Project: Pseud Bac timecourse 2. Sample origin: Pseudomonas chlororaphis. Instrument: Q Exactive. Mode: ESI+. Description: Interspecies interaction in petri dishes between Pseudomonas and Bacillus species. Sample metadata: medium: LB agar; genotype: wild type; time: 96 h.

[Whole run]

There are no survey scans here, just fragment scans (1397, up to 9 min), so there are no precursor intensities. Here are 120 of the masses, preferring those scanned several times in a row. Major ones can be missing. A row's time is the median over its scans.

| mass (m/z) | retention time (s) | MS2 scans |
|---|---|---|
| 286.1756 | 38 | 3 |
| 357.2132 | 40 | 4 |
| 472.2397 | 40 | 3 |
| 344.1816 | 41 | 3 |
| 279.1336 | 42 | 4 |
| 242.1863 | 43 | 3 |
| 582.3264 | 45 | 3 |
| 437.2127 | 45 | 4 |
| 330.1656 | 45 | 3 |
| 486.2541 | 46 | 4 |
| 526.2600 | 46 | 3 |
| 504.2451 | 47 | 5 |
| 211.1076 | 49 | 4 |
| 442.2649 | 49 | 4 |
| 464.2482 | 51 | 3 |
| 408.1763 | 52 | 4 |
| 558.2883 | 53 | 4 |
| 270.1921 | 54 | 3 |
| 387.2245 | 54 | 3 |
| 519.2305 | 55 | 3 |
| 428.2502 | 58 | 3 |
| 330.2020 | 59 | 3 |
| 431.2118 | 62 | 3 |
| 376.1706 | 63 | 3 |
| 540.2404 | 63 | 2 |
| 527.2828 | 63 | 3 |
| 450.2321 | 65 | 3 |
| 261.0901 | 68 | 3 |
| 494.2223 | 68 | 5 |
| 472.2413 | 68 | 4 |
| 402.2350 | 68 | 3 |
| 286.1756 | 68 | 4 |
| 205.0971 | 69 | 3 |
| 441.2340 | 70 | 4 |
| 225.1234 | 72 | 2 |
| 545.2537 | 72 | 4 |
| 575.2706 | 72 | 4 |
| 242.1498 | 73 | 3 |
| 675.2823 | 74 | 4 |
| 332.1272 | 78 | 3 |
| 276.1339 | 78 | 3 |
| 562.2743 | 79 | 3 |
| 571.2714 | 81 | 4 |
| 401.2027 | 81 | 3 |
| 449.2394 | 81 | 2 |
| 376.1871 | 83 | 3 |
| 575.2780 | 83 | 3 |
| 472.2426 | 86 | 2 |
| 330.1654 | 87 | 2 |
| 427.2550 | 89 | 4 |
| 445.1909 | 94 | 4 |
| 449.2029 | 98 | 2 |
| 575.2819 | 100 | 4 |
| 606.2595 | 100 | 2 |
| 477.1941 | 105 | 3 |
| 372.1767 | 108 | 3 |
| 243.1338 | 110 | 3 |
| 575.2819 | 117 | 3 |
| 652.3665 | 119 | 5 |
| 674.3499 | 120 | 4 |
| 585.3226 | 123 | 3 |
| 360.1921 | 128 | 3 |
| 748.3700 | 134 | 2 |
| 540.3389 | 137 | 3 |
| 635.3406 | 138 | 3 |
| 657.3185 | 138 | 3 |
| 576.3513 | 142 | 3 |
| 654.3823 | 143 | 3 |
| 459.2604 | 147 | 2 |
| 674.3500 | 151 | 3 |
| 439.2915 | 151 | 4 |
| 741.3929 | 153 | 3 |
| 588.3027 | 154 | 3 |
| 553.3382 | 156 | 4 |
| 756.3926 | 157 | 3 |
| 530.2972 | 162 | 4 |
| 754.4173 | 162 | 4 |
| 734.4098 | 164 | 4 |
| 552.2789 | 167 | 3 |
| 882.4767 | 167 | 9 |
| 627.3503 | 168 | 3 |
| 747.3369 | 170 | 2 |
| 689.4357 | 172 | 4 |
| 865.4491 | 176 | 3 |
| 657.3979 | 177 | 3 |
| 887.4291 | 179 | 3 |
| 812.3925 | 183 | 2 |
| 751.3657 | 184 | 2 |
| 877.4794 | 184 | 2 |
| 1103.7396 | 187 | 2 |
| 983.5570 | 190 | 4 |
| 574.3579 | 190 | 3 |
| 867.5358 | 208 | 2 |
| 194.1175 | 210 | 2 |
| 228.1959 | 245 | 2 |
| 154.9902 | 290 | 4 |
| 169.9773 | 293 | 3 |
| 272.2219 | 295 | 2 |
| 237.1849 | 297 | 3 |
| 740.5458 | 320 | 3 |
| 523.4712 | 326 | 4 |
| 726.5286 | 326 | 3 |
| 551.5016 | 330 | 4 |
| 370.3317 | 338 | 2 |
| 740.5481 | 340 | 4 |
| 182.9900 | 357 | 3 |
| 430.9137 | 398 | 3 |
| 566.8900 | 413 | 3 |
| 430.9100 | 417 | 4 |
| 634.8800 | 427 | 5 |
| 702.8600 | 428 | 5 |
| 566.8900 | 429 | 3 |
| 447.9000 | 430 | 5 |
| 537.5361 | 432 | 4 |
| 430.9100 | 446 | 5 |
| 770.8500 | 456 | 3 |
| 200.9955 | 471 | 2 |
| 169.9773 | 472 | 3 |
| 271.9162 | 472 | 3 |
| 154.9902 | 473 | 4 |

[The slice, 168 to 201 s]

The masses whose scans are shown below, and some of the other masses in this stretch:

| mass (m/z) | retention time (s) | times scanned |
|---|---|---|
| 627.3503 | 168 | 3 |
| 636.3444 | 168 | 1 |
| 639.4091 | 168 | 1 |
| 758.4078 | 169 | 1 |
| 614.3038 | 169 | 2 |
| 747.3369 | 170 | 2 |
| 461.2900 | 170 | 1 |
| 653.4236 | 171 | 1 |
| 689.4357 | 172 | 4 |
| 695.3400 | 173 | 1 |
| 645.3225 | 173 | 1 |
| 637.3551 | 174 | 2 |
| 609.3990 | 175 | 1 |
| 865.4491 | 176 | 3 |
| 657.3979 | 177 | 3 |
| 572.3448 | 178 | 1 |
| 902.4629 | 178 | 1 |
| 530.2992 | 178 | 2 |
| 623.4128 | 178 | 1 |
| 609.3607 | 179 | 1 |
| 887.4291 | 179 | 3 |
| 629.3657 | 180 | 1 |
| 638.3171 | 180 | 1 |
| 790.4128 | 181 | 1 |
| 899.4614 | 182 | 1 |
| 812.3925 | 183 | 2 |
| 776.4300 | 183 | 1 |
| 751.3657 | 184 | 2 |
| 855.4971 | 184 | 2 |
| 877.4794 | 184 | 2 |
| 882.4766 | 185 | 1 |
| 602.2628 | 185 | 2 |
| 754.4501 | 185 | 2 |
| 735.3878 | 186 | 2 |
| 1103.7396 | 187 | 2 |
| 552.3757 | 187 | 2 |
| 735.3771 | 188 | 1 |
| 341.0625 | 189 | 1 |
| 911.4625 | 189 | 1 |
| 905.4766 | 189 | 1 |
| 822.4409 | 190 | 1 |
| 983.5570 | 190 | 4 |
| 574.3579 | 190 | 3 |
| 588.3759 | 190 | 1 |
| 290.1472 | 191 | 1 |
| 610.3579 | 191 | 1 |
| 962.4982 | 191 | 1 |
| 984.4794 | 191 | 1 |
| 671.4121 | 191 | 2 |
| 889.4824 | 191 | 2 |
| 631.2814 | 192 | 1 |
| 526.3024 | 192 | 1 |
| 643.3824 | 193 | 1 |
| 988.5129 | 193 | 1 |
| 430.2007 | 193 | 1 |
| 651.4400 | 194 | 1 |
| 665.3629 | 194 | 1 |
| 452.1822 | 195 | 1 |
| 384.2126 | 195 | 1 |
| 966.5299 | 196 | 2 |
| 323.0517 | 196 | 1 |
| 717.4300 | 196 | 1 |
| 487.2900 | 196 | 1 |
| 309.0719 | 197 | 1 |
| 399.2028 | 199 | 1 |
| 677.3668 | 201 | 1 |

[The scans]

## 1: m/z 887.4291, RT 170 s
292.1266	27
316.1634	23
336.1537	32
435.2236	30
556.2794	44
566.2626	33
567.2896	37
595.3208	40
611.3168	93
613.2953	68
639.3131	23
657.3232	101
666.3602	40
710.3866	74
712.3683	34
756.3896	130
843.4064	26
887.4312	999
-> Ion formula probably C42H63N8O11S+. Another ion of the same compound would help confirm this. Estimated probability 0.62.
Peaks:
  336.1537: C20H22N3S+
  843.4064: C40H59N8O10S+ (C2H4O lost)
  887.4312: precursor

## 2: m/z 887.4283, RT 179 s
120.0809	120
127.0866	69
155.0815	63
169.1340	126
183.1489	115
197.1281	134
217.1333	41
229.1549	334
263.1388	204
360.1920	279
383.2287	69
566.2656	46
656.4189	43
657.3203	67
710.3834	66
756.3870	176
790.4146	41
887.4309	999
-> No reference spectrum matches. No confident formula. Small ions: 169.1340 C9H17N2O+, 155.0815 C7H11N2O2+, 127.0866 C6H11N2O+, 120.0809 C8H10N+.

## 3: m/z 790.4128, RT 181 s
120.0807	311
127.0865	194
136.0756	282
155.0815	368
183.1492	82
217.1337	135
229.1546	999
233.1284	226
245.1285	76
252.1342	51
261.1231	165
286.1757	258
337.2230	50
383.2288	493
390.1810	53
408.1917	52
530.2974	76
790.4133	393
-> Likely CCC(C)C(NC(=O)C1CCCN1C(=O)CNC(=O)C1CCCN1C(=O)C(Cc1ccccc1)NC(=O)C1CCCN1C(=O)C(N)Cc1ccc(O)cc1)C(=O)O or a close isomer (C41H55N7O9, [M+H]+). Estimated probability 0.72.
Peaks:
  120.0807: C8H10N+
  127.0865: C6H11N2O+
  136.0756: C8H10NO+
  155.0815: C7H11N2O2+
  183.1492: C10H19N2O+
  217.1337: C13H17N2O+
  229.1546: C11H21N2O3+
  233.1284: C13H17N2O2+
  245.1285: C14H17N2O2+
  252.1342: C12H18N3O3+
  261.1231: C14H17N2O3+
  286.1757: C13H24N3O4+
  390.1810: C23H24N3O3+
  530.2974: C27H40N5O6+
  790.4133: precursor

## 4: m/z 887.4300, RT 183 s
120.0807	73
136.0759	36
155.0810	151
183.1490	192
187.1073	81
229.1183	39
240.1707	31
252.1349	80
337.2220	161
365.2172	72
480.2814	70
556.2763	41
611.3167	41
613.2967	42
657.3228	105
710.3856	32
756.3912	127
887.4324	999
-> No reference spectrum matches. No confident formula. Small ions: 136.0759 C8H10NO+, 120.0807 C8H10N+.

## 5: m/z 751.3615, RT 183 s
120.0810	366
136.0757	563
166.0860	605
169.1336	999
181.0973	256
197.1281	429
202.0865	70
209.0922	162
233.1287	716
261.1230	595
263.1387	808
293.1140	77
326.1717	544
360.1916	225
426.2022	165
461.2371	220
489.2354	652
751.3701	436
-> Likely CC(C)C(NC(=O)C1CCCN1C(=O)C(N)Cc1ccc(O)cc1)C(=O)NC(CCC(=O)O)C(=O)N1CCCC1C(=O)NC(Cc1ccccc1)C(=O)O or a close isomer (C38H50N6O10, [M+H]+). Estimated probability 0.79. Likely class: Carboxylic acids and derivatives.
Peaks:
  120.0810: C8H10N+
  136.0757: C8H10NO+
  166.0860: C9H12NO2+
  169.1336: C9H17N2O+
  181.0973: C9H13N2O2+
  197.1281: C10H17N2O2+
  202.0865: C12H12NO2+
  209.0922: C10H13N2O3+
  233.1287: C13H17N2O2+
  261.1230: C14H17N2O3+
  263.1387: C14H19N2O3+
  326.1717: C15H24N3O5+
  360.1916: C19H26N3O4+
  426.2022: C23H28N3O5+
  489.2354: C24H33N4O7+
  751.3701: precursor

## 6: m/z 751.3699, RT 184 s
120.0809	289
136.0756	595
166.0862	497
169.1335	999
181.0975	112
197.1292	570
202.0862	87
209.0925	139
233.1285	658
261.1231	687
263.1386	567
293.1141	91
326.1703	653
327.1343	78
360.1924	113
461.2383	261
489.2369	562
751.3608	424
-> Likely CC(C)C(NC(=O)C1CCCN1C(=O)C(N)Cc1ccc(O)cc1)C(=O)NC(CCC(=O)O)C(=O)N1CCCC1C(=O)NC(Cc1ccccc1)C(=O)O or a close isomer (C38H50N6O10, [M+H]+). Estimated probability 0.78. Likely class: Carboxylic acids and derivatives.
Peaks:
  120.0809: C8H10N+
  136.0756: C8H10NO+
  166.0862: C9H12NO2+
  169.1335: C9H17N2O+
  181.0975: C9H13N2O2+
  197.1292: C10H17N2O2+
  202.0862: C12H12NO2+
  209.0925: C10H13N2O3+
  233.1285: C13H17N2O2+
  261.1231: C14H17N2O3+
  263.1386: C14H19N2O3+
  326.1703: C15H24N3O5+
  360.1924: C19H26N3O4+
  751.3608: precursor

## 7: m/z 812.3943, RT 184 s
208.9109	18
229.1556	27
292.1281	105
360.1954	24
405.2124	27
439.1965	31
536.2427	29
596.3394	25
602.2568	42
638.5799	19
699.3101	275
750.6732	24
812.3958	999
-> Elutes with scan 3, and together they fit one molecule, C41H55N7O9, as [M+H]+ there and [M+Na]+ here. [M+Na]+ of C41H55N7O9; a weak lead is CCC(C)C(NC(=O)C1CCCN1C(=O)CNC(=O)C1CCCN1C(=O)C(Cc1ccccc1)NC(=O)C1CCCN1C(=O)C(N)Cc1ccc(O)cc1)C(=O)O or something close to it. Estimated probability 0.52.
Peaks:
  699.3101: C35H44N6NaO8+
  812.3958: precursor

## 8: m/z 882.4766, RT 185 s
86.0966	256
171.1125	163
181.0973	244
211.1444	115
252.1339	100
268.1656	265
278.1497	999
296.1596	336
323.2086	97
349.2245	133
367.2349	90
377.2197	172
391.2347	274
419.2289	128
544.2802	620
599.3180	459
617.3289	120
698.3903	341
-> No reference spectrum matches. No confident formula. Small ions: 86.0966 C5H12N+.

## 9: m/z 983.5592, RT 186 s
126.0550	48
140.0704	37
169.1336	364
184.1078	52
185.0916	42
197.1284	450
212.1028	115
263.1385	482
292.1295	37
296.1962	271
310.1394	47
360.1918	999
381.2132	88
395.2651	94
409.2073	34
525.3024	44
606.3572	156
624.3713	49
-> Ion C48H75N10O12+, likely [M+H]+ of C48H74N10O12; structure open. Estimated probability 0.81. Likely class: Polypeptides.
Peaks:
  126.0550: C6H8NO2+
  169.1336: C9H17N2O+
  184.1078: C8H14N3O2+
  185.0916: C8H13N2O3+
  197.1284: C10H17N2O2+
  212.1028: C9H14N3O3+
  263.1385: C14H19N2O3+
  296.1962: C15H26N3O3+
  310.1394: C14H20N3O5+

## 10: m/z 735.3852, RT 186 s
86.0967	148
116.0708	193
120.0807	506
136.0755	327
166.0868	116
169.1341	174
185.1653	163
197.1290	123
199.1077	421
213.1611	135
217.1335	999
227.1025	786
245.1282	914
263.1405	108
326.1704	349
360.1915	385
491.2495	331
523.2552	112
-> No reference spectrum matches. No confident formula. Small ions: 169.1341 C9H17N2O+, 166.0868 C9H12NO2+, 120.0807 C8H10N+, 116.0708 C5H10NO2+, 86.0967 C5H12N+.

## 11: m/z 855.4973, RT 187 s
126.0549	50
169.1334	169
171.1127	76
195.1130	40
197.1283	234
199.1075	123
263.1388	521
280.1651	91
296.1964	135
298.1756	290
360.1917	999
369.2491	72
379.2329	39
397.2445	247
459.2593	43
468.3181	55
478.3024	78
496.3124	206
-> [M+H]+ of C43H66N8O10; a weak lead is CC(C)C(NC(=O)C(NC(=O)C1CCCN1C(=O)C(N)C(C)O)C(C)C)C(=O)NC(C(=O)N1CCCC1C(=O)N1CCCC1C(=O)NC(Cc1ccccc1)C(=O)O)C(C)C or something close to it. Estimated probability 0.64. Likely class: Polypeptides.
Peaks:
  126.0549: C6H8NO2+
  169.1334: C9H17N2O+
  171.1127: C8H15N2O2+
  195.1130: C10H15N2O2+
  197.1283: C10H17N2O2+
  199.1075: C9H15N2O3+
  263.1388: C14H19N2O3+
  280.1651: C14H22N3O3+
  296.1964: C15H26N3O3+
  298.1756: C14H24N3O4+

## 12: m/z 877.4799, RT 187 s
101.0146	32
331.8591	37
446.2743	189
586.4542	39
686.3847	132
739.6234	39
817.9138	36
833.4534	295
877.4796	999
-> Comes out with scan 11, and together they fit one molecule, C43H66N8O10, as [M+H]+ there and [M+Na]+ here. [M+Na]+ of C43H66N8O10; a weak lead is CC(C)C(NC(=O)C(NC(=O)C1CCCN1C(=O)C(N)C(C)O)C(C)C)C(=O)NC(C(=O)N1CCCC1C(=O)N1CCCC1C(=O)NC(Cc1ccccc1)C(=O)O)C(C)C or something close to it. Estimated probability 0.52.
Candidates for C43H66N8O10 [M+Na]+, with the chance of each:
  0.29 CC(C)C(NC(=O)C(NC(=O)C1CCCN1C(=O)C(N)C(C)O)C(C)C)C(=O)NC(C(=O)N1CCCC1C(=O)N1CCCC1C(=O)NC(Cc1ccccc1)C(=O)O)C(C)C
  0.71 not listed

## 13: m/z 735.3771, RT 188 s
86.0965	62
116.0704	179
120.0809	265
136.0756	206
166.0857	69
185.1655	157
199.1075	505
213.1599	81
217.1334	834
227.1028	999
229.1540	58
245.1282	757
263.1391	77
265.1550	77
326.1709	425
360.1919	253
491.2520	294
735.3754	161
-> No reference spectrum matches. No confident formula. Small ions: 136.0756 C8H10NO+, 120.0809 C8H10N+, 116.0704 C5H10NO2+, 86.0965 C5H12N+.

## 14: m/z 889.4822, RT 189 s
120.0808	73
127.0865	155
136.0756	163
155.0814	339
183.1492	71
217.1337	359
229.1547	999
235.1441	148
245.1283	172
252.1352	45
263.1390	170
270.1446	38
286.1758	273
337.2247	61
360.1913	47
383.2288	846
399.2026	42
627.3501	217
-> [M+H]+ of C46H64N8O10; a weak lead is CCC(C)C(NC(=O)C1CCCN1C(=O)CNC(=O)C1CCCN1C(=O)C(Cc1ccccc1)NC(=O)C1CCCN1C(=O)C(Cc1ccc(O)cc1)NC(=O)C(N)C(C)C)C(=O)O or something close to it. Estimated probability 0.51. Likely class: Carboxylic acids and derivatives.
Candidates for C46H64N8O10 [M+H]+, with the chance of each:
  0.37 CCC(C)C(NC(=O)C1CCCN1C(=O)CNC(=O)C1CCCN1C(=O)C(Cc1ccccc1)NC(=O)C1CCCN1C(=O)C(Cc1ccc(O)cc1)NC(=O)C(N)C(C)C)C(=O)O
  0.03 CCC(C)C(NC(=O)C1CCCN1C(=O)CNC(=O)C1CCCN1C(=O)C(Cc1ccccc1)NC(=O)C1CCCN1C(=O)C(NC(=O)C(N)Cc1ccc(O)cc1)C(C)C)C(=O)O (in silico)
  0.60 not listed
Peaks:
  120.0808: C8H10N+
  127.0865: C6H11N2O+
  136.0756: C8H10NO+
  155.0814: C7H11N2O2+
  183.1492: C10H19N2O+
  217.1337: C13H17N2O+
  229.1547: C11H21N2O3+
  235.1441: C13H19N2O2+
  245.1283: C14H17N2O2+
  252.1352: C12H18N3O3+
  263.1390: C14H19N2O3+
  286.1758: C13H24N3O4+
  360.1913: C19H26N3O4+

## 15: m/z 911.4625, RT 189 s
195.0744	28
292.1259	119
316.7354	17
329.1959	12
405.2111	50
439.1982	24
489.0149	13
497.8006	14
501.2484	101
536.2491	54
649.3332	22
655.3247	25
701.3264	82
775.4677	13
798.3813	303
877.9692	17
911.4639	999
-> Elutes with scan 14, and together they fit one molecule, C46H64N8O10, as [M+H]+ there and [M+Na]+ here. [M+Na]+ of C46H64N8O10; a weak lead is CCC(C)C(NC(=O)C1CCCN1C(=O)CNC(=O)C1CCCN1C(=O)C(Cc1ccccc1)NC(=O)C1CCCN1C(=O)C(Cc1ccc(O)cc1)NC(=O)C(N)C(C)C)C(=O)O or something close to it. Estimated probability 0.57.

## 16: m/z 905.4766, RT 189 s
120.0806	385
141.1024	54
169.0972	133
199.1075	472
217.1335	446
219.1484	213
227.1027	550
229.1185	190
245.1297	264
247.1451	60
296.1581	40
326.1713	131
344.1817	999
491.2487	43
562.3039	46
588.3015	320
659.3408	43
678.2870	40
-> [M+H]+ of C46H64N8O11; a weak lead is CC(NC(=O)C(NC(=O)C(N)Cc1ccccc1)C(C)C)C(=O)N1CCCC1C(=O)NC(Cc1ccccc1)C(=O)N1CCCC1C(=O)NC(CCC(=O)O)C(=O)NC(C(=O)O)C(C)C or something close to it. Estimated probability 0.69.
Peaks:
  120.0806: C8H10N+
  141.1024: C7H13N2O+
  169.0972: C8H13N2O2+
  199.1075: C9H15N2O3+
  217.1335: C13H17N2O+
  219.1484: C13H19N2O+
  227.1027: C10H15N2O4+
  229.1185: C10H17N2O4+
  247.1451: C14H19N2O2+
  678.2870: C33H40N7O9+

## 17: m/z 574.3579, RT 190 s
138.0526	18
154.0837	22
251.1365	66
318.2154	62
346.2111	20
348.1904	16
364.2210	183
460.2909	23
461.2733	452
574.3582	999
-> Ion C28H49N5NaO6+, likely [M+Na]+ of C28H49N5O6; structure open. Estimated probability 0.95.
Candidates for C28H49N5O6 [M+Na]+, with the chance of each:
  0.14 CCC(C)C(N)C(=O)N1CCCC1C(=O)NC(C(=O)N1CCCC1C(=O)NC(C(=O)O)C(C)CC)C(C)CC (in silico)
  0.07 CC(C)CC(N)C(=O)N1CCCC1C(=O)NC(CC(C)C)C(=O)N1CCCC1C(=O)NC(CC(C)C)C(=O)O
  0.79 not listed
Peaks:
  138.0526: C5H9NNaO2+
  154.0837: C6H13NNaO2+
  251.1365: C11H20N2NaO3+
  318.2154: C16H29N3NaO2+
  364.2210: C17H31N3NaO4+
  461.2733: C22H38N4NaO5+
  574.3582: precursor

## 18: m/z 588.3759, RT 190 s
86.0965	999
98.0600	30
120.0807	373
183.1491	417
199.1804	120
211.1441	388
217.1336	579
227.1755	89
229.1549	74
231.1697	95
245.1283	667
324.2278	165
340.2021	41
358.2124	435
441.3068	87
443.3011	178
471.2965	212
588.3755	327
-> [M+H]+ of C31H49N5O6; a weak lead is CCC(C)C(NC(=O)C1CCCN1C(=O)C(N)Cc1ccccc1)C(=O)NC(CC(C)C)C(=O)NC(C(=O)O)C(C)C or something close to it. Estimated probability 0.53.
Peaks:
  86.0965: C5H12N+
  120.0807: C8H10N+
  183.1491: C10H19N2O+
  199.1804: C11H23N2O+
  211.1441: C11H19N2O2+
  217.1336: C13H17N2O+
  227.1755: C12H23N2O2+
  229.1549: C11H21N2O3+
  231.1697: C11H23N2O3+
  245.1283: C14H17N2O2+
  324.2278: C17H30N3O3+
  340.2021: C20H26N3O2+
  358.2124: C20H28N3O3+
  441.3068: C22H41N4O5+
  443.3011: C25H39N4O3+
  471.2965: C26H39N4O4+
  588.3755: precursor

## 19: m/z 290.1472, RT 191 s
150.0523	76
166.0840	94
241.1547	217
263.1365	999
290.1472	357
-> Ion C13H21N3NaO3+, likely [M+Na]+ of C13H21N3O3; structure open. Estimated probability 0.78. Likely class: Carboxylic acids and derivatives.
Peaks:
  150.0523: C6H9NNaO2+
  166.0840: C7H13NNaO2+
  241.1547: C12H21N2O3+ (CNNa lost)
  263.1365: C12H20N2NaO3+ (HCN lost)
  290.1472: precursor

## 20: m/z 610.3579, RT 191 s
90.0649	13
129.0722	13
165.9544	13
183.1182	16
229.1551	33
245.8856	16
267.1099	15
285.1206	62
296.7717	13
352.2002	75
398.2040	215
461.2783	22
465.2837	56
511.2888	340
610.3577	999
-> Comes out with scan 18, and together they fit one molecule, C31H49N5O6, as [M+H]+ there and [M+Na]+ here. From this scan alone: [M+Na]+ of C31H49N5O6; a weak lead is CCC(C)C(NC(=O)C(NC(=O)C1CCCN1C(=O)C(N)Cc1ccccc1)C(C)CC)C(=O)NC(C(=O)O)C(C)C or something close to it. Estimated probability 0.51. Likely class: Polypeptides.
Peaks:
  229.1551: C11H21N2O3+
  352.2002: C19H27N3NaO2+
  465.2837: C25H38N4NaO3+
  511.2888: C26H40N4NaO5+ (C5H9NO lost)
  610.3577: precursor

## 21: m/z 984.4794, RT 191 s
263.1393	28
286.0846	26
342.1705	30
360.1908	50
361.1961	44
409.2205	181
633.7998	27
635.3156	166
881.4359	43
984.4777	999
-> Ion formula probably C48H67N9NaO12+. A better scan would help confirm this. Estimated probability 0.72.
Peaks:
  263.1393: C14H19N2O3+
  881.4359: C41H62N8NaO12+
  984.4777: precursor

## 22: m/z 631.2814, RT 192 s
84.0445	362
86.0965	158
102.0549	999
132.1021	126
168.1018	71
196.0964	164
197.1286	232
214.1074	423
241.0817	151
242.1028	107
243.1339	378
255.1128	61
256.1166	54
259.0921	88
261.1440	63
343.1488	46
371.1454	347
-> Ion C27H43N4O13+, likely [M+H]+ of C27H42N4O13; structure open. Estimated probability 0.85. Likely class: Carboxylic acids and derivatives.
Candidates for C27H42N4O13 [M+H]+, with the chance of each:
  0.10 CC(C)CC(NC(=O)C(CCC(=O)O)NC(=O)C(CCC(=O)O)NC(=O)C(CC(C)C)NC(=O)C(=O)CCC(=O)O)C(=O)O (in silico)
  0.03 CCC(C)C(NC(=O)C(CCC(=O)O)NC(=O)C(CCC(=O)O)NC(=O)C(CC(C)C)NC(=O)C(=O)CCC(=O)O)C(=O)O (in silico)
  0.87 not listed
Peaks:
  84.0445: C4H6NO+
  86.0965: C5H12N+
  102.0549: C4H8NO2+
  132.1021: C6H14NO2+
  168.1018: C9H14NO2+
  196.0964: C10H14NO3+
  197.1286: C10H17N2O2+
  214.1074: C10H16NO4+
  241.0817: C10H13N2O5+
  242.1028: C11H16NO5+
  243.1339: C11H19N2O4+
  255.1128: C15H15N2O2+
  259.0921: C10H15N2O6+
  261.1440: C11H21N2O5+
  371.1454: C16H23N2O8+

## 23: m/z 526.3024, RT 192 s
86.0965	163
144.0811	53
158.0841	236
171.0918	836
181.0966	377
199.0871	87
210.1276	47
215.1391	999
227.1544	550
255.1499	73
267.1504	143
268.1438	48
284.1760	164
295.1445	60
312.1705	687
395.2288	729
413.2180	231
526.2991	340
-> Ion formula probably C28H40N5O5+. Estimated probability 0.68.
Peaks:
  86.0965: C5H12N+
  144.0811: C10H10N+
  158.0841: C10H10N2+•
  171.0918: C11H11N2+
  181.0966: C9H13N2O2+
  199.0871: C12H11N2O+
  210.1276: C15H16N+
  215.1391: C10H19N2O3+
  227.1544: C15H19N2+
  255.1499: C16H19N2O+
  267.1504: C17H19N2O+
  268.1438: C16H18N3O+
  284.1760: C17H22N3O+
  295.1445: C18H19N2O2+
  312.1705: C18H22N3O2+
  395.2288: C19H31N4O5+
  413.2180: C22H29N4O4+
  526.2991: precursor

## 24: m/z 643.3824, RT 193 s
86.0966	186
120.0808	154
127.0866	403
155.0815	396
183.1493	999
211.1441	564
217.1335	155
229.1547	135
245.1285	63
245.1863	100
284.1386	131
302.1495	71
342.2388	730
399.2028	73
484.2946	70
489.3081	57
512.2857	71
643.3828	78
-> Ion C33H51N6O7+, likely [M+H]+ of C33H50N6O7; structure open. Estimated probability 0.97. Likely class: Polypeptides.
Candidates for C33H50N6O7 [M+H]+, with the chance of each:
  0.20 CCC(C)C(NC(=O)C(NC(=O)C1CCCN1C(=O)C(Cc1ccccc1)NC(=O)C1CCCN1C(=O)CN)C(C)CC)C(=O)O
  0.08 CCC(C)C(NC(=O)C1CCCN1C(=O)C(Cc1ccccc1)NC(=O)C1CCCN1C(=O)CN)C(=O)NC(CC(C)C)C(=O)O
  0.72 not listed
Peaks:
  86.0966: C5H12N+
  120.0808: C8H10N+
  127.0866: C6H11N2O+
  155.0815: C7H11N2O2+
  183.1493: C10H19N2O+
  211.1441: C11H19N2O2+
  217.1335: C13H17N2O+
  229.1547: C11H21N2O3+
  245.1285: C14H17N2O2+
  245.1863: C12H25N2O3+
  284.1386: C16H18N3O2+
  302.1495: C16H20N3O3+
  342.2388: C17H32N3O4+
  399.2028: C21H27N4O4+
  484.2946: C31H38N3O2+
  489.3081: C26H41N4O5+
  512.2857: C27H38N5O5+
  643.3828: precursor

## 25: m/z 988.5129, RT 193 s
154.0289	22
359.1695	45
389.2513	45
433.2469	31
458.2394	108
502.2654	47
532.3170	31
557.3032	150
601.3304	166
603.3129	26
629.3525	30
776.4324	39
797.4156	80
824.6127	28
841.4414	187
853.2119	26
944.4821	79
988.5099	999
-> Ion formula probably C48H71N9NaO12+. Estimated probability 0.58.
Peaks:
  944.4821: C46H67N9NaO11+ (C2H4O lost)
  988.5099: precursor

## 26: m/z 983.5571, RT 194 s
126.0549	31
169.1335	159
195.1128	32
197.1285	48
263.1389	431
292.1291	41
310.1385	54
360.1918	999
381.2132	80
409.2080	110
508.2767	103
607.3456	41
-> Ion C48H75N10O12+, likely [M+H]+ of C48H74N10O12; structure open. A better scan would help confirm this. Estimated probability 0.74.
Peaks:
  169.1335: C9H17N2O+
  197.1285: C10H17N2O2+
  263.1389: C14H19N2O3+
  292.1291: C14H18N3O4+

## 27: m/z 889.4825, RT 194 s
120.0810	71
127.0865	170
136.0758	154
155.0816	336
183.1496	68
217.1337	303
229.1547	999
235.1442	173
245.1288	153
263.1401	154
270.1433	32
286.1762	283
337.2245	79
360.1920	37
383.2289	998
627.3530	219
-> [M+H]+ of C46H64N8O10; a weak lead is CCC(C)C(NC(=O)C1CCCN1C(=O)CNC(=O)C1CCCN1C(=O)C(Cc1ccccc1)NC(=O)C1CCCN1C(=O)C(Cc1ccc(O)cc1)NC(=O)C(N)C(C)C)C(=O)O or something close to it. Estimated probability 0.51.
Candidates for C46H64N8O10 [M+H]+, with the chance of each:
  0.37 CCC(C)C(NC(=O)C1CCCN1C(=O)CNC(=O)C1CCCN1C(=O)C(Cc1ccccc1)NC(=O)C1CCCN1C(=O)C(Cc1ccc(O)cc1)NC(=O)C(N)C(C)C)C(=O)O
  0.03 CCC(C)C(NC(=O)C1CCCN1C(=O)CNC(=O)C1CCCN1C(=O)C(Cc1ccccc1)NC(=O)C1CCCN1C(=O)C(NC(=O)C(N)Cc1ccc(O)cc1)C(C)C)C(=O)O (in silico)
  0.60 not listed
Peaks:
  120.0810: C8H10N+
  127.0865: C6H11N2O+
  136.0758: C8H10NO+
  155.0816: C7H11N2O2+
  183.1496: C10H19N2O+
  217.1337: C13H17N2O+
  229.1547: C11H21N2O3+
  235.1442: C13H19N2O2+
  245.1288: C14H17N2O2+
  263.1401: C14H19N2O3+
  337.2245: C17H29N4O3+

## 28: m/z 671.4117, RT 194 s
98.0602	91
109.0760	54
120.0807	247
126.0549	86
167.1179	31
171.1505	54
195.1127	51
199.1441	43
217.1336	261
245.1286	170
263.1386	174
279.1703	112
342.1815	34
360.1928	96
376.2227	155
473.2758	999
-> Ion C35H55N6O7+, likely [M+H]+ of C35H54N6O7; structure open. Estimated probability 1.00.
Candidates for C35H54N6O7 [M+H]+, with the chance of each:
  0.47 CC(C)CC(NC(=O)C(Cc1ccccc1)NC(=O)C1CCCN1C(=O)C1CCCN1C(=O)C(NC(=O)C(N)C(C)C)C(C)C)C(=O)O
  0.03 CCC(C)C(NC(=O)C(Cc1ccccc1)NC(=O)C1CCCN1C(=O)C1CCCN1C(=O)C(NC(=O)C(N)C(C)C)C(C)C)C(=O)O (in silico)
  0.50 not listed
Peaks:
  98.0602: C5H8NO+
  109.0760: C6H9N2+
  120.0807: C8H10N+
  126.0549: C6H8NO2+
  195.1127: C10H15N2O2+
  199.1441: C10H19N2O2+
  217.1336: C13H17N2O+
  245.1286: C14H17N2O2+
  263.1386: C14H19N2O3+
  279.1703: C15H23N2O3+
  360.1928: C19H26N3O4+
  376.2227: C20H30N3O4+
  473.2758: C25H37N4O5+

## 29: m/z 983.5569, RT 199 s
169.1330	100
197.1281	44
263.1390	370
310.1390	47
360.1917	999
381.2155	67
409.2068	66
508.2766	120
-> Ion formula probably C48H75N10O12+. Another ion of the same compound would help confirm this. Estimated probability 0.72.
Peaks:
  169.1330: C9H17N2O+
  197.1281: C10H17N2O2+
  263.1390: C14H19N2O3+
  310.1390: C14H20N3O5+

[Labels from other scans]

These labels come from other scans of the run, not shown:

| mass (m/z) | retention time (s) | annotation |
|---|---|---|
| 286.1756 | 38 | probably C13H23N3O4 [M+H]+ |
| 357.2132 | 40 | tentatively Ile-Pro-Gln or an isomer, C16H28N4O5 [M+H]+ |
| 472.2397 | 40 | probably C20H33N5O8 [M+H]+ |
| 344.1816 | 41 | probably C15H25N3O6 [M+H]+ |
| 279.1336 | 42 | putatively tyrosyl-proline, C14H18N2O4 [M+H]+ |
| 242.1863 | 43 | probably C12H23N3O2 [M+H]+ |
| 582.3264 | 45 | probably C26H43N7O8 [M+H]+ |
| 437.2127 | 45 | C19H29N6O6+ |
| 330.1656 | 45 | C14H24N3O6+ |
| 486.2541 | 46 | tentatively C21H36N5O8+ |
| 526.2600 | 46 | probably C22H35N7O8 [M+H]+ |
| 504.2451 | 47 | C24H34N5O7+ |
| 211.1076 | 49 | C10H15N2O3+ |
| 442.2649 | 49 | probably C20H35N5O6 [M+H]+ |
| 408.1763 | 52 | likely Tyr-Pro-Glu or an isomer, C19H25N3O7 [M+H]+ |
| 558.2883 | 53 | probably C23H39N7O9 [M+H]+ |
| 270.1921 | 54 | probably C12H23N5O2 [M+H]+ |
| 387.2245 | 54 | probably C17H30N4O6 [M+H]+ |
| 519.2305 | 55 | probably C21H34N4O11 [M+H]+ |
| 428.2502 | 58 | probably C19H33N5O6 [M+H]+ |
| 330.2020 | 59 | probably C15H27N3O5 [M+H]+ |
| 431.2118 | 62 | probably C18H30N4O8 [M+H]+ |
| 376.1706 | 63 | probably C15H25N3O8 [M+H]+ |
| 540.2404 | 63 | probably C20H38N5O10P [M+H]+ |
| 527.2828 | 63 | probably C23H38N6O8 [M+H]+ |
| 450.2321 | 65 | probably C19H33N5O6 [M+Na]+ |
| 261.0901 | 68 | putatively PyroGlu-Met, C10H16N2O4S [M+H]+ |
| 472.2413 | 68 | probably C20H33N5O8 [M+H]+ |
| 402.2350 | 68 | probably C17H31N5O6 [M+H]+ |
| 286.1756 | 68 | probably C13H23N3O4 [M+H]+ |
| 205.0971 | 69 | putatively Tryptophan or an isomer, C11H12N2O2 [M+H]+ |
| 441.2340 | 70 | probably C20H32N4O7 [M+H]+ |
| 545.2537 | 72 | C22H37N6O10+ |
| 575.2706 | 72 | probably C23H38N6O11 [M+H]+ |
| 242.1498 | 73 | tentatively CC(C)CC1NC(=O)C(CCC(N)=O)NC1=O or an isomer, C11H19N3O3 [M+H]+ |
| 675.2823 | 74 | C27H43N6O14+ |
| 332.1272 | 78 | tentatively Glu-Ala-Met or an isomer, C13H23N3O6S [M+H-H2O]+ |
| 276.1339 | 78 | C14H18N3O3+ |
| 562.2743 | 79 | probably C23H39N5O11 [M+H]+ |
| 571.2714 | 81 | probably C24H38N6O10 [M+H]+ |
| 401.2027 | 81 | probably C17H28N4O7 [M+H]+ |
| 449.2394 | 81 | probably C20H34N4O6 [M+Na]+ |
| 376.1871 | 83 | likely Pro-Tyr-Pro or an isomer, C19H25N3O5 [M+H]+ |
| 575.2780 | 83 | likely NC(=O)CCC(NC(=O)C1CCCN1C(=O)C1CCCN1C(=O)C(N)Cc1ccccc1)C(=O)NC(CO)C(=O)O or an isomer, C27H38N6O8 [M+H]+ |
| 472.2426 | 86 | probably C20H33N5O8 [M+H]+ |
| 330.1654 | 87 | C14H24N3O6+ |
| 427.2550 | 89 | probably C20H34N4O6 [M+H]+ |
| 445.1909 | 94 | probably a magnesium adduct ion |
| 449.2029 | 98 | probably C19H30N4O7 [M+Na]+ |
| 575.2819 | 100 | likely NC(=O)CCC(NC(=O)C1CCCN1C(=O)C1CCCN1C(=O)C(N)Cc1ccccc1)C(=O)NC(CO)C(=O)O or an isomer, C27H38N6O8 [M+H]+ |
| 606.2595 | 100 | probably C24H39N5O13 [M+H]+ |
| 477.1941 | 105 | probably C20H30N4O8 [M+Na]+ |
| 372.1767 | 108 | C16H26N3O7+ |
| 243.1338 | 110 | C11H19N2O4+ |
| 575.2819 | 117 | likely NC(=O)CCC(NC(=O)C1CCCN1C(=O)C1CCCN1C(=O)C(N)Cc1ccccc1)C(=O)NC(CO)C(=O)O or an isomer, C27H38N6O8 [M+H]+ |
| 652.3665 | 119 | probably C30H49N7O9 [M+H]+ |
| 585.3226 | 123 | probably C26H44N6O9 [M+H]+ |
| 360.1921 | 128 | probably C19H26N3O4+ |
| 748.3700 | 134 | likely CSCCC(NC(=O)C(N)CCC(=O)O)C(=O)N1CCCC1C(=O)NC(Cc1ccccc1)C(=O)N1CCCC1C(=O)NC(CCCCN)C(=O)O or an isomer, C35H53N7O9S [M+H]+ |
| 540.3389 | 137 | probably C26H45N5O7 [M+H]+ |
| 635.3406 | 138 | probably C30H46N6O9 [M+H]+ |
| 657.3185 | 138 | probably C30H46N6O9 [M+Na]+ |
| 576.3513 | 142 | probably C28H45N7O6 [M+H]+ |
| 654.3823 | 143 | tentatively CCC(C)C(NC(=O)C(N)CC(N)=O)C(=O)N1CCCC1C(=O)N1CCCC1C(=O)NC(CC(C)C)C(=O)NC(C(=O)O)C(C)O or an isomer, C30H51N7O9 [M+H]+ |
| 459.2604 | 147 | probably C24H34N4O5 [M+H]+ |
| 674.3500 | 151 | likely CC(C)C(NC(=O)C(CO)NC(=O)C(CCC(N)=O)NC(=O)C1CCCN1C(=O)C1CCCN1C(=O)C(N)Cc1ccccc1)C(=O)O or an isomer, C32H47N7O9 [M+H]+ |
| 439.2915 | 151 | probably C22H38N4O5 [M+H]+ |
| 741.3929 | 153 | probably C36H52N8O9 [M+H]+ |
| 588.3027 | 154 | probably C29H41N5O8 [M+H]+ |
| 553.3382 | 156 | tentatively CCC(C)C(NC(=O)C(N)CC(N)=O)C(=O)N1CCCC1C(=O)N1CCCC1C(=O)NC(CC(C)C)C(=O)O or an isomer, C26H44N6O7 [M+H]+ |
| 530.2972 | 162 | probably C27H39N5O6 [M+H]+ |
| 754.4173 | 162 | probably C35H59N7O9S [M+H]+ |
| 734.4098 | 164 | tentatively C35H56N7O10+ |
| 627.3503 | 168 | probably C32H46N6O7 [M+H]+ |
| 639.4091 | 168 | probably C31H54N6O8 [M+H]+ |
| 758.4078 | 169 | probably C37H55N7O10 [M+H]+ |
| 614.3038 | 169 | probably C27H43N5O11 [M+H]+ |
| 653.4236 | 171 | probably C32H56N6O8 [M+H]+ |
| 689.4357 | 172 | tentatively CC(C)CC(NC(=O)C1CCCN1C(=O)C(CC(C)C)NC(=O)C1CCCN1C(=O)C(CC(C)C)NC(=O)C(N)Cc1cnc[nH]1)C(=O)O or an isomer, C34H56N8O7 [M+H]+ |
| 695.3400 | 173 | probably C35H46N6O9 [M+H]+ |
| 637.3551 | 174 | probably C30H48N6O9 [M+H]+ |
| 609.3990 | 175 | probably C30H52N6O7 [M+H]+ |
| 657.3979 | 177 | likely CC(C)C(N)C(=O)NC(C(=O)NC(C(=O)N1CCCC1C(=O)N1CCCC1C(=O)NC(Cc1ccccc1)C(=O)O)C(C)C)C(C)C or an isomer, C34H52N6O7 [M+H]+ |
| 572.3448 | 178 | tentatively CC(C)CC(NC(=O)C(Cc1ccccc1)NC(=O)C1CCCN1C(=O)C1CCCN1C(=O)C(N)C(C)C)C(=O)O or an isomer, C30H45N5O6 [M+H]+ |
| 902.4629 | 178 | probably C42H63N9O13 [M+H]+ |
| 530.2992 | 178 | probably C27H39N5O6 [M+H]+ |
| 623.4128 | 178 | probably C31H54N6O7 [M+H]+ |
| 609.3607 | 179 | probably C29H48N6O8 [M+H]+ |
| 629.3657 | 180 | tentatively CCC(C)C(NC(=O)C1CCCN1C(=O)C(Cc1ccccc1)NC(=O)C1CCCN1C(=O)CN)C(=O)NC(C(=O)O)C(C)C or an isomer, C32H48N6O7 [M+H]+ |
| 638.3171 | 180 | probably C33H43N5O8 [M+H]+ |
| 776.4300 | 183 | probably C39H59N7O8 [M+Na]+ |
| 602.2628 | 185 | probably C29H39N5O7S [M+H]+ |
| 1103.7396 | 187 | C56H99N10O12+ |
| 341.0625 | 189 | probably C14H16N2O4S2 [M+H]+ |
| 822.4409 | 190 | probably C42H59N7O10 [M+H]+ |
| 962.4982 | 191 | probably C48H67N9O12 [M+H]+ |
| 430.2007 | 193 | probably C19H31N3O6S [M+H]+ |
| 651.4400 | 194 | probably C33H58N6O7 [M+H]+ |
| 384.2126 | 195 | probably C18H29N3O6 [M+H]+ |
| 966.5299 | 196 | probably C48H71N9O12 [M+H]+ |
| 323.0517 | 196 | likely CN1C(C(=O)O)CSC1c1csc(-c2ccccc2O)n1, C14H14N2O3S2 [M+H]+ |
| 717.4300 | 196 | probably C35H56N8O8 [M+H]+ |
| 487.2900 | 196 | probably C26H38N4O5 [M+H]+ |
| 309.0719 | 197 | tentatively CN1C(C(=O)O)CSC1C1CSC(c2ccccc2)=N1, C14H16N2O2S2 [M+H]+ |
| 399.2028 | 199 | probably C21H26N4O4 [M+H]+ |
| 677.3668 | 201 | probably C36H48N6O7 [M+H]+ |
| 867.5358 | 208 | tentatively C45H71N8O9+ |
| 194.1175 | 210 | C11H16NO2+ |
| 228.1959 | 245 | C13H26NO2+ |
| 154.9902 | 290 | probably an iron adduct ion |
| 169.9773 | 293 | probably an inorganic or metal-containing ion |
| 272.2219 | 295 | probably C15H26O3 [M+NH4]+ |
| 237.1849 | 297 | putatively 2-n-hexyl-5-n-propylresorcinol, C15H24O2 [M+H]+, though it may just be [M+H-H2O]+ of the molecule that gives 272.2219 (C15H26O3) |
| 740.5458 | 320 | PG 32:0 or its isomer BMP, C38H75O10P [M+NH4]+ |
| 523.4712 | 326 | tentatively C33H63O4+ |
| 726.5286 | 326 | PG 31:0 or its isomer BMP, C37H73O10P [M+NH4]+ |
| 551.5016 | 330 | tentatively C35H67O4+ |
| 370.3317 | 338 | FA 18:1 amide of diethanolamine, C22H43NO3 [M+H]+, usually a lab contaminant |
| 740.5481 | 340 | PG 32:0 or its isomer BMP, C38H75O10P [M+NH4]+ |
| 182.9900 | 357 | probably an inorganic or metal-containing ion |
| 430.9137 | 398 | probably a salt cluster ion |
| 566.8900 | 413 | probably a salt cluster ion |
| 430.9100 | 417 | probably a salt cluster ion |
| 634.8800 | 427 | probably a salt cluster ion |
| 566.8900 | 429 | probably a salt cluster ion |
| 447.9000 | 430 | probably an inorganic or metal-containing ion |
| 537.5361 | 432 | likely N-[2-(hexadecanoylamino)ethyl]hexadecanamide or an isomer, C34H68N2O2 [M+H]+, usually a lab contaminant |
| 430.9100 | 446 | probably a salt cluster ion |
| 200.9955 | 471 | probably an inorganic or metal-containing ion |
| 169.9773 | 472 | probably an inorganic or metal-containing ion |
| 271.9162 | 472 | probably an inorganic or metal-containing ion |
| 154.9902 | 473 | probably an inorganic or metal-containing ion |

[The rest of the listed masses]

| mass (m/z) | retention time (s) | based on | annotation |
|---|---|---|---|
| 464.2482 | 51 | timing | probably [M+Na]+ of the molecule that gives 442.2649 (C20H35N5O6) |
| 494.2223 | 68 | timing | probably [M+Na]+ of the molecule that gives 472.2413 (C20H33N5O8) |
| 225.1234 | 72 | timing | probably [M+H-NH3]+ of the molecule that gives 242.1498 (tentatively CC(C)CC1NC(=O)C(CCC(N)=O)NC1=O or an isomer) |
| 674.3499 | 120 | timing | probably [M+Na]+ of the molecule that gives 652.3665 (C30H49N7O9) |
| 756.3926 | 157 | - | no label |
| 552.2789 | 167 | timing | probably [M+Na]+ of the molecule that gives 530.2972 (C27H39N5O6) |
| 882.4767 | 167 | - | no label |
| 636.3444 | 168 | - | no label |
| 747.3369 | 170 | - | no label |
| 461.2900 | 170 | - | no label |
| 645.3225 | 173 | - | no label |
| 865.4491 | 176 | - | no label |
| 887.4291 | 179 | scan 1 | tentatively C42H63N8O11S+ |
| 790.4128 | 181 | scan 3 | likely CCC(C)C(NC(=O)C1CCCN1C(=O)CNC(=O)C1CCCN1C(=O)C(Cc1ccccc1)NC(=O)C1CCCN1C(=O)C(N)Cc1ccc(O)cc1)C(=O)O or an isomer, C41H55N7O9 [M+H]+ |
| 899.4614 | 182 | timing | probably [M+2Na-H]+ of the molecule that gives 855.4971 (C43H66N8O10) |
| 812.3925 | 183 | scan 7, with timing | probably [M+Na]+ of the molecule that gives 790.4128 (C41H55N7O9) |
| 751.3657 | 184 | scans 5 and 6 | likely CC(C)C(NC(=O)C1CCCN1C(=O)C(N)Cc1ccc(O)cc1)C(=O)NC(CCC(=O)O)C(=O)N1CCCC1C(=O)NC(Cc1ccccc1)C(=O)O or an isomer, C38H50N6O10 [M+H]+ |
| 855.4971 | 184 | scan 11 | tentatively CC(C)C(NC(=O)C(NC(=O)C1CCCN1C(=O)C(N)C(C)O)C(C)C)C(=O)NC(C(=O)N1CCCC1C(=O)N1CCCC1C(=O)NC(Cc1ccccc1)C(=O)O)C(C)C or an isomer, C43H66N8O10 [M+H]+ |
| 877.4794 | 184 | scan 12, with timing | probably [M+Na]+ of the molecule that gives 855.4971 (C43H66N8O10) |
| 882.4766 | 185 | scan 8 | no label |
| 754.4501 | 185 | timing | probably [M+H]+ of the molecule that gives 776.4300 (C39H59N7O8) |
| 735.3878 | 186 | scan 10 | no label |
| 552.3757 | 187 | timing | probably [M+H]+ of the molecule that gives 574.3579 (C28H49N5O6) |
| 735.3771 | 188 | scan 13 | no label |
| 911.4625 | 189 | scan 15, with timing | probably [M+Na]+ of the molecule that gives 889.4824 (C46H64N8O10) |
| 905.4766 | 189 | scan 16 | tentatively CC(NC(=O)C(NC(=O)C(N)Cc1ccccc1)C(C)C)C(=O)N1CCCC1C(=O)NC(Cc1ccccc1)C(=O)N1CCCC1C(=O)NC(CCC(=O)O)C(=O)NC(C(=O)O)C(C)C or an isomer, C46H64N8O11 [M+H]+ |
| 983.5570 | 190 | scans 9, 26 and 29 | probably C48H74N10O12 [M+H]+ |
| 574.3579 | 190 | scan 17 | probably C28H49N5O6 [M+Na]+ |
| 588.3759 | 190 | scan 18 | tentatively CCC(C)C(NC(=O)C1CCCN1C(=O)C(N)Cc1ccccc1)C(=O)NC(CC(C)C)C(=O)NC(C(=O)O)C(C)C or an isomer, C31H49N5O6 [M+H]+ |
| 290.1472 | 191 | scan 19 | probably C13H21N3O3 [M+Na]+ |
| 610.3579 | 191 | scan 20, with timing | tentatively CCC(C)C(NC(=O)C(NC(=O)C1CCCN1C(=O)C(N)Cc1ccccc1)C(C)CC)C(=O)NC(C(=O)O)C(C)C or an isomer, C31H49N5O6 [M+Na]+, though it may just be [M+Na]+ of the molecule that gives 588.3759 (C31H49N5O6) |
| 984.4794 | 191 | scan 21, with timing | probably [M+Na]+ of the molecule that gives 962.4982 (C48H67N9O12) |
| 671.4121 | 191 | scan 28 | probably C35H54N6O7 [M+H]+ |
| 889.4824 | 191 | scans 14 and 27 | tentatively CCC(C)C(NC(=O)C1CCCN1C(=O)CNC(=O)C1CCCN1C(=O)C(Cc1ccccc1)NC(=O)C1CCCN1C(=O)C(Cc1ccc(O)cc1)NC(=O)C(N)C(C)C)C(=O)O or an isomer, C46H64N8O10 [M+H]+ |
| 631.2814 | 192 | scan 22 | probably C27H42N4O13 [M+H]+ |
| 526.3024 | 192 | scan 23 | tentatively C28H40N5O5+ |
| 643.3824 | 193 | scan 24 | probably C33H50N6O7 [M+H]+ |
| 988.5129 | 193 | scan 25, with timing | probably [M+Na]+ of the molecule that gives 966.5299 (C48H71N9O12) |
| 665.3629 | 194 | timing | probably [M+Na]+ of the molecule that gives 643.3824 (C33H50N6O7) |
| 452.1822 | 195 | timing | probably [M+Na]+ of the molecule that gives 430.2007 (C19H31N3O6S) |
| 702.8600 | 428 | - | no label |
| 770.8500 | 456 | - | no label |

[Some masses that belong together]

- At 49 s, 2 masses probably come from one molecule, C20H35N5O6: 442.2649 [M+H]+ and 464.2482 [M+Na]+.
- At 68 s, 2 masses probably come from one molecule, C20H33N5O8: 472.2413 [M+H]+ and 494.2223 [M+Na]+.
- At 73 s, 2 masses probably come from one molecule, tentatively CC(C)CC1NC(=O)C(CCC(N)=O)NC1=O or an isomer (C11H19N3O3): 242.1498 [M+H]+ and 225.1234 [M+H-NH3]+.
- At 119 s, 2 masses probably come from one molecule, C30H49N7O9: 652.3665 [M+H]+ and 674.3499 [M+Na]+.
- At 162 s, 2 masses probably come from one molecule, C27H39N5O6: 530.2972 [M+H]+ and 552.2789 [M+Na]+.
- At 181 s, 2 masses probably come from one molecule, likely CCC(C)C(NC(=O)C1CCCN1C(=O)CNC(=O)C1CCCN1C(=O)C(Cc1ccccc1)NC(=O)C1CCCN1C(=O)C(N)Cc1ccc(O)cc1)C(=O)O or an isomer (C41H55N7O9): 790.4128 [M+H]+ and 812.3925 [M+Na]+.
- At 183 s, 2 masses probably come from one molecule, C39H59N7O8: 776.4300 [M+Na]+ and 754.4501 [M+H]+.
- At 184 s, 3 masses probably come from one molecule, tentatively CC(C)C(NC(=O)C(NC(=O)C1CCCN1C(=O)C(N)C(C)O)C(C)C)C(=O)NC(C(=O)N1CCCC1C(=O)N1CCCC1C(=O)NC(Cc1ccccc1)C(=O)O)C(C)C or an isomer (C43H66N8O10): 855.4971 [M+H]+, 877.4794 [M+Na]+ and 899.4614 [M+2Na-H]+.
- At 190 s, 2 masses probably come from one molecule, C28H49N5O6: 574.3579 [M+Na]+ and 552.3757 [M+H]+.
- At 191 s, 2 masses probably come from one molecule, C48H67N9O12: 962.4982 [M+H]+ and 984.4794 [M+Na]+.
- At 191 s, 2 masses probably come from one molecule, tentatively CCC(C)C(NC(=O)C1CCCN1C(=O)CNC(=O)C1CCCN1C(=O)C(Cc1ccccc1)NC(=O)C1CCCN1C(=O)C(Cc1ccc(O)cc1)NC(=O)C(N)C(C)C)C(=O)O or an isomer (C46H64N8O10): 889.4824 [M+H]+ and 911.4625 [M+Na]+.
- At 193 s, 2 masses probably come from one molecule, C33H50N6O7: 643.3824 [M+H]+ and 665.3629 [M+Na]+.
- At 193 s, 2 masses probably come from one molecule, C19H31N3O6S: 430.2007 [M+H]+ and 452.1822 [M+Na]+.
- At 196 s, 2 masses probably come from one molecule, C48H71N9O12: 966.5299 [M+H]+ and 988.5129 [M+Na]+.